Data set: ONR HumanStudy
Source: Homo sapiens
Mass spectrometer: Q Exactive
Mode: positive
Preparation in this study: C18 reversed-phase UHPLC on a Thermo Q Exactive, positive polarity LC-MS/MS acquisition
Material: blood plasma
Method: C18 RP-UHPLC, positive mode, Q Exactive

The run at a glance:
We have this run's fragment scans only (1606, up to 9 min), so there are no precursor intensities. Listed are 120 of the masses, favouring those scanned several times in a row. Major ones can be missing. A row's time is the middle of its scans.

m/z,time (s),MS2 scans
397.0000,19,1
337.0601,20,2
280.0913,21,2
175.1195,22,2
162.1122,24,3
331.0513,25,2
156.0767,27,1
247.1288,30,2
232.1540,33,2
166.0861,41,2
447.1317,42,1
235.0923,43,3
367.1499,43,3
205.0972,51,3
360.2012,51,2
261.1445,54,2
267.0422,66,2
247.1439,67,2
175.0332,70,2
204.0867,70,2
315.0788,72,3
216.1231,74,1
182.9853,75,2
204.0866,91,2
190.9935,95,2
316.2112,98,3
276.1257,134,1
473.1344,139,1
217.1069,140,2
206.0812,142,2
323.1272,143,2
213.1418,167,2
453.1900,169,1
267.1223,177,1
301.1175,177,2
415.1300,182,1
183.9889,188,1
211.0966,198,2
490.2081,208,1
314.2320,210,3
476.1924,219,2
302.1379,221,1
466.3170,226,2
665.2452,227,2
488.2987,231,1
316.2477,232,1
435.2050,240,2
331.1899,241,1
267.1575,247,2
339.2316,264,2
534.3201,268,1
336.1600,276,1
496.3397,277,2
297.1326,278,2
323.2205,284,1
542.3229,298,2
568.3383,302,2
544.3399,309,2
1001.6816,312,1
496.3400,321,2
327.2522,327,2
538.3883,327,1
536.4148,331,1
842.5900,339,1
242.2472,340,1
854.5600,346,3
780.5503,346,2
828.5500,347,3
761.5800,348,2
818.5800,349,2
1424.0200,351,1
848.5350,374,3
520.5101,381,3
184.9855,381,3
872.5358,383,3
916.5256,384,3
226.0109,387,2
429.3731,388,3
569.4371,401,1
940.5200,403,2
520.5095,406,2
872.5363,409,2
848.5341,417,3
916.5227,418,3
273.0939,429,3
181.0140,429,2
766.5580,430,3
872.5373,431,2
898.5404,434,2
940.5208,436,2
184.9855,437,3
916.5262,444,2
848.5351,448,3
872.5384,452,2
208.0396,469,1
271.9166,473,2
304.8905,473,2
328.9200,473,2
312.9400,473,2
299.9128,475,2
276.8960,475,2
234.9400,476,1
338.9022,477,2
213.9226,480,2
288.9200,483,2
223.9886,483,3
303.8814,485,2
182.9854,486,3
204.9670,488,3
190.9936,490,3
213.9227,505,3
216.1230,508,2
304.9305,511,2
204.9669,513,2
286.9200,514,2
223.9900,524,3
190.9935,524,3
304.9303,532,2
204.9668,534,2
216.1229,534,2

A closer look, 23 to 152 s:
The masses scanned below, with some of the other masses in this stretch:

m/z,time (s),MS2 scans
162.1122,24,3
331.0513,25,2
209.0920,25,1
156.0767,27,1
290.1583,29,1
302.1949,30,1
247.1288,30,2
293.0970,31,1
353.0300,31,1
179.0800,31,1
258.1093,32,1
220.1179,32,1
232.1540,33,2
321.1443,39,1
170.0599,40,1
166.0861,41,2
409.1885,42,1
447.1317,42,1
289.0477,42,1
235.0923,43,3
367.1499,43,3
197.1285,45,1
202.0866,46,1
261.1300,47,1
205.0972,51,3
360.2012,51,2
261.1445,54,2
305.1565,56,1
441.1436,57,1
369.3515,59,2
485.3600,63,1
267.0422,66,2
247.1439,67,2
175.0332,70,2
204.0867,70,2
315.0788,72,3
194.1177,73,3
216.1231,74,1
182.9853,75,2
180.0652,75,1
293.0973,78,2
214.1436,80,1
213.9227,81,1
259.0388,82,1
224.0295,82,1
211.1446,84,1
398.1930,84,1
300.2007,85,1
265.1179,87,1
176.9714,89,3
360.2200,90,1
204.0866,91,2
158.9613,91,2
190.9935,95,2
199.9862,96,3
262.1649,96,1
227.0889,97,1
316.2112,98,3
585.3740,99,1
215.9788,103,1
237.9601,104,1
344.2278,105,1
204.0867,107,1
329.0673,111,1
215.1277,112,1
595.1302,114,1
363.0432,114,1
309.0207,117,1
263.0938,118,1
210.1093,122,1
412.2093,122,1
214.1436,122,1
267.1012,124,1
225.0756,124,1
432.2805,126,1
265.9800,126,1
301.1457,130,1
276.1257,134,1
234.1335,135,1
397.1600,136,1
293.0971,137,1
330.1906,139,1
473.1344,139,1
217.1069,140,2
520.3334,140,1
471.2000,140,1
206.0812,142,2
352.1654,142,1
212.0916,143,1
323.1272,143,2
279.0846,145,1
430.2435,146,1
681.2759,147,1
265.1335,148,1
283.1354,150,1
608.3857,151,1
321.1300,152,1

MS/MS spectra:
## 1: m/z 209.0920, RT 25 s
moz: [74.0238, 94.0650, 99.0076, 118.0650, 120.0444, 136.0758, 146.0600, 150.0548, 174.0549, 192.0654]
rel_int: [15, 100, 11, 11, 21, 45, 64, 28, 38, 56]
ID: Neutral formula C10H12N2O3 ([M+H]+); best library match Kynurenine, SMILES Nc1ccccc1C(=O)CC(N)C(=O)O.
Assigned peaks: 192.0654 C10H10NO3+ loss of NH3; 174.0549 C10H8NO2+ loss of H2O + NH3; 150.0548 C8H8NO2+ loss of C2H5NO; 146.0600 C9H8NO+ loss of CH5NO2; 136.0758 C8H10NO+ (piece *CC(=O)c1ccccc1N); 120.0444 C7H6NO+ (piece *C(=O)c1ccccc1N); 118.0650 C8H8N+ loss of C2H5NO3; 99.0076 C4H3O3+; 94.0650 C6H8N+ (piece *c1ccccc1N); 74.0238 C2H4NO2+

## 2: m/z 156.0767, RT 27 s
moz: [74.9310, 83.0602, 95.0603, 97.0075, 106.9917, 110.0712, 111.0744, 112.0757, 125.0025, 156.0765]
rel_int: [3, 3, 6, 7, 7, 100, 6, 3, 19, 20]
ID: histidine, NC(Cc1c[nH]cn1)C(=O)O; C6H9N3O2, [M+H]+. No standard was run. Confidence 0.93.
Chance of each structure for C6H9N3O2 [M+H]+: histidine, NC(Cc1c[nH]cn1)C(=O)O, p=0.93; none of these, p=0.07
Assigned peaks: 156.0765 precursor; 110.0712 C5H8N3+ histidine immonium; 95.0603 C5H7N2+ loss of CH3NO2

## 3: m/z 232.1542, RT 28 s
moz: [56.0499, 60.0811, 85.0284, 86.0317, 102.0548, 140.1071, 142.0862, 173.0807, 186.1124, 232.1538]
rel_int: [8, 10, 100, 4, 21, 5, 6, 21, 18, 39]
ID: [M+H]+ of CAR 4:0, C11H21NO4 (rule-based lipid annotation).
Assigned peaks: 232.1538 precursor; 186.1124 C9H16NO3+ loss of C2H6O; 173.0807 C8H13O4+ loss of C3H9N; 142.0862 C7H12NO2+ loss of C4H10O2; 140.1071 C8H14NO+ loss of C3H8O3; 102.0548 C4H8NO2+; 85.0284 C4H5O2+; 60.0811 C3H10N+; 56.0499 C3H6N+

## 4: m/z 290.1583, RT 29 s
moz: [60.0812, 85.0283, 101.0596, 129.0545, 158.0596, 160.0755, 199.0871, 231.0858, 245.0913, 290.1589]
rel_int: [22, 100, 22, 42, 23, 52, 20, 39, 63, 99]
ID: Level 3: CAR 6:1;O2 | C13H23NO6 | [M+H]+.
Assigned peaks: 290.1589 precursor; 231.0858 C10H15O6+ loss of C3H9N; 160.0755 C10H10NO+; 158.0596 C10H8NO+; 129.0545 C6H9O3+; 101.0596 C5H9O2+; 85.0283 C4H5O2+; 60.0812 C3H10N+

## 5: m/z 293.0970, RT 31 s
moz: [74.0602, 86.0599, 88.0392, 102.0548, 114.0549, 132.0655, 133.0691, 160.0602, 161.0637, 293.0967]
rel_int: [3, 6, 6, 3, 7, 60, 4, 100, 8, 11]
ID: C10H16N2O8, seen as [M+H]+. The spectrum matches EDTA, O=C(O)CN(CCN(CC(=O)O)CC(=O)O)CC(=O)O (MSI level 2).
Assigned peaks: 293.0967 precursor; 160.0602 C6H10NO4+ (piece *CCN(CC(=O)O)CC(=O)O); 132.0655 C5H10NO3+; 114.0549 C5H8NO2+; 102.0548 C4H8NO2+; 88.0392 C3H6NO2+; 86.0599 C4H8NO+; 74.0602 C3H8NO+

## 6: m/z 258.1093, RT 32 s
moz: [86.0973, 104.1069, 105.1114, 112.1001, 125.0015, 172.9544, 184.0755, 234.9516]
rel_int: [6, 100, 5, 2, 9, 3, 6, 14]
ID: Glycero-3-phosphocholine, C8H21NO6P, [M]+, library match (level 2). SMILES C[N+](C)(C)CCOP(=O)(O)OCC(O)CO.
Assigned peaks: 104.1069 C5H14NO+; 86.0973 C5H12N+

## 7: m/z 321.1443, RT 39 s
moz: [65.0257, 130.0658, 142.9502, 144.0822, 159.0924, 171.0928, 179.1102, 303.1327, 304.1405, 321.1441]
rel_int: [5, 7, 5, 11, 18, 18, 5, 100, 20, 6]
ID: C16H21N2O5+ fits the precursor's mass; [M+H]+ of C16H20N2O5. Structure not assigned.
Assigned peaks: 321.1441 precursor; 304.1405 C16H20N2O4+•; 303.1327 C16H19N2O4+ loss of H2O; 171.0928 C11H11N2+; 159.0924 C10H11N2+; 130.0658 C9H8N+

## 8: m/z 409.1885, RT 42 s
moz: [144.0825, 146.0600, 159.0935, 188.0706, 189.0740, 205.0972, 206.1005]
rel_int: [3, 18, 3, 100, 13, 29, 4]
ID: Composition C22H25N4O4+; not identified further. Confidence 0.99.
Assigned peaks: 205.0972 C11H13N2O2+; 188.0706 C11H10NO2+; 146.0600 C9H8NO+

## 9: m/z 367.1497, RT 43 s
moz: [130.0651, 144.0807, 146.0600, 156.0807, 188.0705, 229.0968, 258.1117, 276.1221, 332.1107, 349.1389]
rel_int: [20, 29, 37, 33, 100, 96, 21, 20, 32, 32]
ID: Level 3: C17H22N2O7 | [M+H]+ | 1-beta-D-Glucopyranosyl-L-tryptophan or isomer | NC(Cc1cn(C2OC(CO)C(O)C(O)C2O)c2ccccc12)C(=O)O.
Assigned peaks: 332.1107 C17H18NO6+ loss of H2O + NH3; 276.1221 C15H18NO4+ loss of C2H5NO3; 258.1117 C15H16NO3+; 229.0968 C13H13N2O2+; 188.0705 C11H10NO2+; 156.0807 C11H10N+; 146.0600 C9H8NO+; 144.0807 C10H10N+; 130.0651 C9H8N+

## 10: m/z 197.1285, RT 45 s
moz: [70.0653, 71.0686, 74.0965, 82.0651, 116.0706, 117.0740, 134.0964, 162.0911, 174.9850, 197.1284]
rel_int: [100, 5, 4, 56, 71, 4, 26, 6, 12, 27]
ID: Composition C10H17N2O2+; not identified further. Confidence 1.00.
Assigned peaks: 197.1284 precursor; 162.0911 C10H12NO+ loss of H2O + NH3; 134.0964 C9H12N+ loss of CH5NO2; 116.0706 C5H10NO2+ loss of C5H7N; 82.0651 C5H8N+; 74.0965 C4H12N+; 70.0653 C4H8N+

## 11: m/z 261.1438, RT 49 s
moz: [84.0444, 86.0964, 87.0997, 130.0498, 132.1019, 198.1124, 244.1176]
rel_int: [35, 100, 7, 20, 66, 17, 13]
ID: [M+H]+ of gamma-Glutamylleucine (C11H20N2O5); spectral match. OC(=O)C(CC(C)C)N=C(O)CCC(N)C(=O)O Stereochemistry is not determined.
Assigned peaks: 244.1176 C11H18NO5+ loss of NH3; 198.1124 C10H16NO3+ loss of CH5NO2; 132.1019 C6H14NO2+; 130.0498 C5H8NO3+; 86.0964 C5H12N+; 84.0444 C4H6NO+

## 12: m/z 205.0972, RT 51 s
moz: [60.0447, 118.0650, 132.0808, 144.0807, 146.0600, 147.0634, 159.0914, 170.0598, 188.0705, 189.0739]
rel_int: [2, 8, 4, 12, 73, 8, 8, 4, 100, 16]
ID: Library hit: Tryptophan; C11H12N2O2; [M+H]+; NC(Cc1c[nH]c2ccccc12)C(=O)O. Alternative with the same formula: O=C(O)CNCc1c[nH]c2ccccc12.
Assigned peaks: 188.0705 C11H10NO2+ loss of NH3; 170.0598 C11H8NO+ loss of H2O + NH3; 159.0914 C10H11N2+ loss of CH2O2; 146.0600 C9H8NO+ loss of C2H5NO; 144.0807 C10H10N+ loss of CH3NO2; 132.0808 C9H10N+ loss of C2H3NO2; 118.0650 C8H8N+ loss of C3H5NO2

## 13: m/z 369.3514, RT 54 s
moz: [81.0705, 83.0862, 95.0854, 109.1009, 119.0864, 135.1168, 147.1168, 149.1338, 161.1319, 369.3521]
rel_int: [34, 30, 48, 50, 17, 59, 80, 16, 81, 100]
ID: Composition C27H45+; not identified further. Confidence 1.00.
Assigned peaks: 369.3521 precursor; 161.1319 C12H17+; 147.1168 C11H15+; 135.1168 C10H15+; 119.0864 C9H11+; 109.1009 C8H13+; 95.0854 C7H11+; 83.0862 C6H11+; 81.0705 C6H9+

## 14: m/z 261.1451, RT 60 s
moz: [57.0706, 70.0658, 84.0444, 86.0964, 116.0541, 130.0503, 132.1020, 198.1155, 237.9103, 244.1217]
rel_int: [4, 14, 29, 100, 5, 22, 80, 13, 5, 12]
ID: [M+H]+ of gamma-Glutamylleucine (C11H20N2O5); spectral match. CC(C)CC(N=C(O)CCC(N)C(=O)O)C(=O)O Isomers are not excluded.
Assigned peaks: 132.1020 C6H14NO2+; 130.0503 C5H8NO3+; 86.0964 C5H12N+; 84.0444 C4H6NO+

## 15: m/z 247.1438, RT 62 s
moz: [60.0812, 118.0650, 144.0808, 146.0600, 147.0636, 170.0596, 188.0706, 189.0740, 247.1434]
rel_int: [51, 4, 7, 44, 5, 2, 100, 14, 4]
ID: C14H18N2O2, seen as [M+H]+. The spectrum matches Hypaphorine, C[N+](C)(C)C(Cc1c[nH]c2ccccc12)C(=O)[O-] (MSI level 2).
Assigned peaks: 247.1434 precursor; 188.0706 C11H10NO2+ loss of C3H9N; 170.0596 C11H8NO+; 146.0600 C9H8NO+; 144.0808 C10H10N+; 118.0650 C8H8N+ (piece *c1c[nH]c2ccccc12); 60.0812 C3H10N+ protonated trimethylamine

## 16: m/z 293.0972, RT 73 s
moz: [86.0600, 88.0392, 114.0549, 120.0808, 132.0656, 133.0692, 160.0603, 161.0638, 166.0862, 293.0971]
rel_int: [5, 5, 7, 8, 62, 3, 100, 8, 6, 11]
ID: Neutral formula C10H16N2O8 ([M+H]+); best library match EDTA, SMILES N(CCN(CC(=O)O)CC(=O)O)(CC(=O)O)CC(=O)O.
Assigned peaks: 293.0971 precursor; 160.0603 C6H10NO4+ (piece *CCN(CC(=O)O)CC(=O)O); 132.0656 C5H10NO3+; 114.0549 C5H8NO2+; 88.0392 C3H6NO2+; 86.0600 C4H8NO+

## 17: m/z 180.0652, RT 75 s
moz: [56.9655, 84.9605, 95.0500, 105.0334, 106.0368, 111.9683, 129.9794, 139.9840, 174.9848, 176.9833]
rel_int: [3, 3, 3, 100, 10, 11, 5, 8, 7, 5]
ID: Composition C9H10NO3+; not identified further. Confidence 1.00.
Assigned peaks: 105.0334 C7H5O+ loss of C2H5NO2

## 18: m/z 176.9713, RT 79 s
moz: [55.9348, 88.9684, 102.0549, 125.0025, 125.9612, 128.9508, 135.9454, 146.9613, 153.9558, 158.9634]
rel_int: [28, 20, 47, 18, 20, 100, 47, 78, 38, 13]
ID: Reads as inorganic or metal-containing ion. Confidence 0.80.

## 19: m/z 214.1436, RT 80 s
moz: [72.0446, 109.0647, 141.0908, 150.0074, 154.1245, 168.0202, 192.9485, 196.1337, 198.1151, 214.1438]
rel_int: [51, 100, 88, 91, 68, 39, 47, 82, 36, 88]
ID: Ion C11H20NO3+, likely [M+H]+ of C11H19NO3; structure open. Confidence 0.78.
Assigned peaks: 214.1438 precursor; 196.1337 C11H18NO2+ loss of H2O; 141.0908 C8H13O2+ loss of C3H7NO; 109.0647 C7H9O+; 72.0446 C3H6NO+

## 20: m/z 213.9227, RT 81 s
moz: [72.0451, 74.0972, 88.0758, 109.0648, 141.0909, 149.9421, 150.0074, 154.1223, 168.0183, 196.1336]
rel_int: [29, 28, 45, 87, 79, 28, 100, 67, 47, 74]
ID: Reads as inorganic or metal-containing ion. A better scan would help confirm this. Confidence 0.77.

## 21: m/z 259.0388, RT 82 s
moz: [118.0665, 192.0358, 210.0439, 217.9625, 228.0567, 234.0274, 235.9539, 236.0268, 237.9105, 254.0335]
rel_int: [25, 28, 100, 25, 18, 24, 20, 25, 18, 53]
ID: Reads as metal adduct ion. Confidence 0.66.

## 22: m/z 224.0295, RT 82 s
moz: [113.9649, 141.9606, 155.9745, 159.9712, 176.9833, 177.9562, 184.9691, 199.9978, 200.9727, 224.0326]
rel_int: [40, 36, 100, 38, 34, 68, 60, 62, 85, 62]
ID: Reads as inorganic or metal-containing ion. Confidence 0.80.

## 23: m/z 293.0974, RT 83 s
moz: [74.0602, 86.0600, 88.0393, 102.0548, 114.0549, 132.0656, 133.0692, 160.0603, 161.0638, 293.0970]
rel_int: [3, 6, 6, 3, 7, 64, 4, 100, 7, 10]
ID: Neutral formula C10H16N2O8 ([M+H]+); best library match EDTA, SMILES O=C(O)CN(CCN(CC(=O)O)CC(=O)O)CC(=O)O. Isomers are not excluded.
Assigned peaks: 293.0970 precursor; 160.0603 C6H10NO4+ (piece *CCN(CC(=O)O)CC(=O)O); 132.0656 C5H10NO3+; 114.0549 C5H8NO2+; 102.0548 C4H8NO2+; 88.0393 C3H6NO2+; 86.0600 C4H8NO+; 74.0602 C3H8NO+

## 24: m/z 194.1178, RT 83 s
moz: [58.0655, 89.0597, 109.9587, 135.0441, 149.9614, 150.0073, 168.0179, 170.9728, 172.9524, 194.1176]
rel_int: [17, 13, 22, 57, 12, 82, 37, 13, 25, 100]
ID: Ion formula probably C11H16NO2+. Much of the strong signal is not assigned to this ion.

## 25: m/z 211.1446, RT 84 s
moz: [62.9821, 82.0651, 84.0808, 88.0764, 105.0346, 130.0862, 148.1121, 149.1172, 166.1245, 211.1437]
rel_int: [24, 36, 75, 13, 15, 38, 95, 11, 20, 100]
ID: Composition C11H19N2O2+; not identified further. Confidence 1.00.
Chance of each structure for C11H18N2O2 [M+H]+: NC(CCCCNC1=CC=CC1)C(=O)O (in silico), p=0.11; NC(CCCCN1C=CC=CC1)C(=O)O (in silico), p=0.06; none of these, p=0.83
Assigned peaks: 211.1437 precursor; 148.1121 C10H14N+ loss of CH5NO2; 130.0862 C6H12NO2+ loss of C5H7N; 105.0346 C7H5O+; 88.0764 C4H10NO+; 84.0808 C5H10N+; 82.0651 C5H8N+

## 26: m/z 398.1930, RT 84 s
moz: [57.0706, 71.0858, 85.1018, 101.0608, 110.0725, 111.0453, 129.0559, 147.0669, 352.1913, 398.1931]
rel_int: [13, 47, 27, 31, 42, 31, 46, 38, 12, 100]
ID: Fragments with one fitting formula: 101.0608 C5H9O2+, 85.1018 C6H13+, 71.0858 C5H11+, 57.0706 C4H9+. No confident formula. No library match.

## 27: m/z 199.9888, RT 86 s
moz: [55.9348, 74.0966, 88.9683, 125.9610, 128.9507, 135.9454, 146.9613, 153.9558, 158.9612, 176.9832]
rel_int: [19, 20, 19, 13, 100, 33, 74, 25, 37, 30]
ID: Reads as inorganic or metal-containing ion. Confidence 0.80.

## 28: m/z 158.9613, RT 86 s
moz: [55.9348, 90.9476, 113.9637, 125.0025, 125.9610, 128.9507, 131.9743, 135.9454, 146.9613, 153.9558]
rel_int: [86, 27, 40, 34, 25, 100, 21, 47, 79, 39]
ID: Reads as inorganic or metal-containing ion. Confidence 0.80.

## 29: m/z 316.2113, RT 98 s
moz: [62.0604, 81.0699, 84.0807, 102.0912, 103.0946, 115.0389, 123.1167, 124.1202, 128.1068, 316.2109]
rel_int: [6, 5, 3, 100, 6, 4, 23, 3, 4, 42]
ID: Ion C16H30NO5+, likely [M+H]+ of C16H29NO5; structure open. Confidence 0.92.
Chance of each structure for C16H29NO5 [M+H]+: COC(=O)CCC(=O)OCCN1C(C)(C)CC(O)CC1(C)C, p=0.11; CC1(C)CC(OC(=O)CCCC(=O)O)CC(C)(C)N1CCO (in silico), p=0.03; COC(=O)CCC(=O)OC1CC(C)(C)N(CCO)C(C)(C)C1 (in silico), p=0.03; none of these, p=0.83
Assigned peaks: 316.2109 precursor; 128.1068 C7H14NO+; 123.1167 C9H15+; 115.0389 C5H7O3+; 102.0912 C5H12NO+; 81.0699 C6H9+; 62.0604 C2H8NO+

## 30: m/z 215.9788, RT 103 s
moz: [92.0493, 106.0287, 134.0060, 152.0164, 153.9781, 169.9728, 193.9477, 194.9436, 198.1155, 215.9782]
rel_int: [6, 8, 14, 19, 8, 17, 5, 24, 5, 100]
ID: Composition C7H6NO3S2+; not identified further. Confidence 0.99.
Assigned peaks: 215.9782 precursor; 169.9728 C6H4NOS2+ loss of CH2O2; 153.9781 C6H4NS2+ loss of CH2O3; 152.0164 C7H6NOS+ loss of O2S; 134.0060 C7H4NS+ loss of H2O3S; 106.0287 C6H4NO+; 92.0493 C6H6N+

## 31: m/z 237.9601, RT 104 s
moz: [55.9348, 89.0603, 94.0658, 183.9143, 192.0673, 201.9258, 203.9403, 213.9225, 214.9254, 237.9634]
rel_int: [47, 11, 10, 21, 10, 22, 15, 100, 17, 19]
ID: Composition C7H5NNaO3S2+; not identified further. Another ion of the same compound would help confirm this. Much of the strong signal is not assigned to this ion.

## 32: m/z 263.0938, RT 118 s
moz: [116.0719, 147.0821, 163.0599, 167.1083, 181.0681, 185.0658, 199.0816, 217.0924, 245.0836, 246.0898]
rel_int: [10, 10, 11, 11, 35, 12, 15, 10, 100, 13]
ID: Mass differences fit H2O to 245.0836. No confident formula. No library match.

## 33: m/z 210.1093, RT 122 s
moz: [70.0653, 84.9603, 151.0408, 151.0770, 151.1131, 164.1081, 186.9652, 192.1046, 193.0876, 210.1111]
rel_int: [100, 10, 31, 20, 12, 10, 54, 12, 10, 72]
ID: Ion formula probably C9H17NNaO3+. Another ion of the same compound would help confirm this.

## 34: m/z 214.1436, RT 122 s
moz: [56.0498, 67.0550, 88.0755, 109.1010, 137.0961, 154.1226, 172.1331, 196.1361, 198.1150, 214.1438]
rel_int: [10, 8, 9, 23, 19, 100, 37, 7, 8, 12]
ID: Composition C11H20NO3+; not identified further. Confidence 0.99.
Assigned peaks: 214.1438 precursor; 172.1331 C9H18NO2+ loss of C2H2O; 154.1226 C9H16NO+ loss of C2H4O2; 137.0961 C9H13O+ loss of C2H7NO2; 109.1010 C8H13+; 88.0755 C4H10NO+; 67.0550 C5H7+; 56.0498 C3H6N+

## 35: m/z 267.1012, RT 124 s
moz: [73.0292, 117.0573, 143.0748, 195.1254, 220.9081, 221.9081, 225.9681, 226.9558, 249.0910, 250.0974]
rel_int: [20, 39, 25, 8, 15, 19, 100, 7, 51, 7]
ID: Mass differences fit H2O to 249.0910. Fragments with one fitting formula: 73.0292 C3H5O2+. No confident formula. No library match.

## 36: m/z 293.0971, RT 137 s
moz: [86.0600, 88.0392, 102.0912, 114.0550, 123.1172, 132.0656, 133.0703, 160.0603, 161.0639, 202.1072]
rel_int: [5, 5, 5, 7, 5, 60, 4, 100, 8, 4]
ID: C10H16N2O8, seen as [M+H]+. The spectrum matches EDTA, O=C(O)CN(CCN(CC(=O)O)CC(=O)O)CC(=O)O (MSI level 2).
Assigned peaks: 160.0603 C6H10NO4+ (piece *CCN(CC(=O)O)CC(=O)O); 132.0656 C5H10NO3+; 114.0550 C5H8NO2+; 88.0392 C3H6NO2+; 86.0600 C4H8NO+

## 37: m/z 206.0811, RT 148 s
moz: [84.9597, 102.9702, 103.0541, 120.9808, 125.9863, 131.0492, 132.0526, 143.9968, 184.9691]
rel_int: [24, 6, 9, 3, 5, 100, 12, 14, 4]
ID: Composition C11H12NO3+; not identified further. Confidence 0.97.
Assigned peaks: 131.0492 C9H7O+ loss of C2H5NO2; 103.0541 C8H7+

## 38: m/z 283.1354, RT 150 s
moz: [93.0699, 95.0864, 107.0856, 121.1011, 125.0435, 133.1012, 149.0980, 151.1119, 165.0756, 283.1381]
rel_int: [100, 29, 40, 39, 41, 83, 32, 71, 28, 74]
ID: Fragments with one fitting formula: 133.1012 C10H13+, 121.1011 C9H13+, 107.0856 C8H11+, 95.0864 C7H11+, 93.0699 C7H9+. No confident formula. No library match. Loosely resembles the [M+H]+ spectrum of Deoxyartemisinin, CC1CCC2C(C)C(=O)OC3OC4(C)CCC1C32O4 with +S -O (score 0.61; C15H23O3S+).

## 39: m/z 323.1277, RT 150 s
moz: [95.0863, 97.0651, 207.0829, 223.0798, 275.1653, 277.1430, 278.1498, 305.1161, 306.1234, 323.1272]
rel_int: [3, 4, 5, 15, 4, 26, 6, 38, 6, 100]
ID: Ion formula probably C20H19O4+. Another ion of the same compound would help confirm this.

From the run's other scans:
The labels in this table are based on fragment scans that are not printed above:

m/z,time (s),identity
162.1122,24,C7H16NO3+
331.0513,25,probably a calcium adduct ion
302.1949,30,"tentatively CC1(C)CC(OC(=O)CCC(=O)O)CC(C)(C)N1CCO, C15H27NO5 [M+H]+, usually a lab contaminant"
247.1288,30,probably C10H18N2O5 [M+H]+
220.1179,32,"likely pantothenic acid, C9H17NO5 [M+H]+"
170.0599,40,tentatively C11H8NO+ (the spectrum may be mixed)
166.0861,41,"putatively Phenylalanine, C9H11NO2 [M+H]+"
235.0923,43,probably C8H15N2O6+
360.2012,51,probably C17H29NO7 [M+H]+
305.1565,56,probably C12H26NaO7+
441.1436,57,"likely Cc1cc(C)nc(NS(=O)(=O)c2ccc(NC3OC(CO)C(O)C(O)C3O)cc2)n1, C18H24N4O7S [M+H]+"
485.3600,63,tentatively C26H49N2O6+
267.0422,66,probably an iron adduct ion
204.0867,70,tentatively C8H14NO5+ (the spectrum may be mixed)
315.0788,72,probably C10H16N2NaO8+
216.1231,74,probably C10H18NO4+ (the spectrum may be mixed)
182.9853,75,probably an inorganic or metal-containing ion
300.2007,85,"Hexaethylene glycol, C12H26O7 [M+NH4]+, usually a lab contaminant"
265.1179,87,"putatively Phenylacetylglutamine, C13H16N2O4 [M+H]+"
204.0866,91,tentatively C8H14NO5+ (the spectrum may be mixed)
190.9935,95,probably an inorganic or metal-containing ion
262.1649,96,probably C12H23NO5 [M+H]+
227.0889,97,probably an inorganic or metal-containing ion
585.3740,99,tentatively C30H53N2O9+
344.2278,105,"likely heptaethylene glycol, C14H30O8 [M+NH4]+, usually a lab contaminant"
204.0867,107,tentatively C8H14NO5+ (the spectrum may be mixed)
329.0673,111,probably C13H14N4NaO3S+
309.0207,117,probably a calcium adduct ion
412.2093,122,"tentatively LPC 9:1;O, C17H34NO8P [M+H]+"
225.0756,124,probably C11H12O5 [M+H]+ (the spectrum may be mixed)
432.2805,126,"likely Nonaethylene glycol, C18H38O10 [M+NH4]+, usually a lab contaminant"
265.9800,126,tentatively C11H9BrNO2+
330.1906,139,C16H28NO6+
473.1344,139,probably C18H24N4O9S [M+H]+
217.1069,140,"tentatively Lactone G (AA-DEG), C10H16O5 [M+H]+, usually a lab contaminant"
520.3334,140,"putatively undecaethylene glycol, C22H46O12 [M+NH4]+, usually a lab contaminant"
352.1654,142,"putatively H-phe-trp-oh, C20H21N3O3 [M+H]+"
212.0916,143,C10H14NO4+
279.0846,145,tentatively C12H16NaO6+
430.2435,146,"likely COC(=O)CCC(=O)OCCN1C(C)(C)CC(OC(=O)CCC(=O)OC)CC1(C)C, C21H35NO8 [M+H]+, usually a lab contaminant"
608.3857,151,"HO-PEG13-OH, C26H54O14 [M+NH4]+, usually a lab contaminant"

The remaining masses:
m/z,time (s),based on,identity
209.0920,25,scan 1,"putatively Kynurenine, C10H12N2O3 [M+H]+"
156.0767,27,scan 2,"histidine, C6H9N3O2 [M+H]+"
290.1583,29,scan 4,"CAR 6:1;O2, C13H23NO6 [M+H]+"
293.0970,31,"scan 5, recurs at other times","putatively EDTA, C10H16N2O8 [M+H]+, usually a lab contaminant (perhaps background, or a peak's tail)"
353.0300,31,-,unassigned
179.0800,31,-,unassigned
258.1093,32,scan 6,"putatively Glycero-3-phosphocholine, C8H21NO6P [M]+"
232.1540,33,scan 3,"CAR 4:0, C11H21NO4 [M+H]+"
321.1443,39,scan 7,probably C16H20N2O5 [M+H]+
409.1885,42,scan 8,C22H25N4O4+
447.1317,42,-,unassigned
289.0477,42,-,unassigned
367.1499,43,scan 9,"tentatively 1-beta-D-Glucopyranosyl-L-tryptophan or an isomer, C17H22N2O7 [M+H]+"
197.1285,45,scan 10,C10H17N2O2+
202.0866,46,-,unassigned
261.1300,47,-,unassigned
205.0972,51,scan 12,"putatively Tryptophan or an isomer, C11H12N2O2 [M+H]+"
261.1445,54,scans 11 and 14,"putatively gamma-Glutamylleucine or an isomer, C11H20N2O5 [M+H]+"
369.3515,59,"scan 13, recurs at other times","C27H45+ (perhaps background, or a peak's tail)"
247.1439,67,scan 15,"putatively Hypaphorine, C14H18N2O2 [M+H]+"
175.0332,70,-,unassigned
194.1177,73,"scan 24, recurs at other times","tentatively C11H16NO2+ (the spectrum may be mixed) (perhaps background, or a peak's tail)"
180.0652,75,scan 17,C9H10NO3+
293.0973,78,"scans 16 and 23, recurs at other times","putatively EDTA, C10H16N2O8 [M+H]+, usually a lab contaminant (perhaps background, or a peak's tail)"
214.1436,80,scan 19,probably C11H19NO3 [M+H]+
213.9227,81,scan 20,probably an inorganic or metal-containing ion
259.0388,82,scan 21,probably a metal adduct ion
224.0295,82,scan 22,probably an inorganic or metal-containing ion
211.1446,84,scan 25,C11H19N2O2+
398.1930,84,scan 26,unassigned
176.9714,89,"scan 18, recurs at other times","probably an inorganic or metal-containing ion (perhaps background, or a peak's tail)"
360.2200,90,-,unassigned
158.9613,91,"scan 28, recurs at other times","probably an inorganic or metal-containing ion (perhaps background, or a peak's tail)"
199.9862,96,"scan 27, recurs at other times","probably an inorganic or metal-containing ion (perhaps background, or a peak's tail)"
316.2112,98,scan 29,probably C16H29NO5 [M+H]+
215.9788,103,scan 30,C7H6NO3S2+
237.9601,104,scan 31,probably C7H5NNaO3S2+ (the spectrum may be mixed)
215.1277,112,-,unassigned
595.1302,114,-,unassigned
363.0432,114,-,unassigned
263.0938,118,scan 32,unassigned
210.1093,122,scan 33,tentatively C9H17NNaO3+
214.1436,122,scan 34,C11H20NO3+
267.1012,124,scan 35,unassigned
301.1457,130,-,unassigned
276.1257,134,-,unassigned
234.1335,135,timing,"probably [M+NH4]+ of the molecule that gives 217.1069 (tentatively Lactone G (AA-DEG)), usually a lab contaminant"
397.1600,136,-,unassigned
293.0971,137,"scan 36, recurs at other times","putatively EDTA, C10H16N2O8 [M+H]+, usually a lab contaminant (perhaps background, or a peak's tail)"
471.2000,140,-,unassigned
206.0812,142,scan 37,C11H12NO3+
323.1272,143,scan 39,tentatively C20H19O4+
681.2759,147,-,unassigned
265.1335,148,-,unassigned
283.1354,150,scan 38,unassigned
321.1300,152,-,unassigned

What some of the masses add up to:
- At 140 s, 2 masses probably come from one molecule, tentatively Lactone G (AA-DEG) (C10H16O5), usually a lab contaminant: 217.1069 [M+H]+ and 234.1335 [M+NH4]+.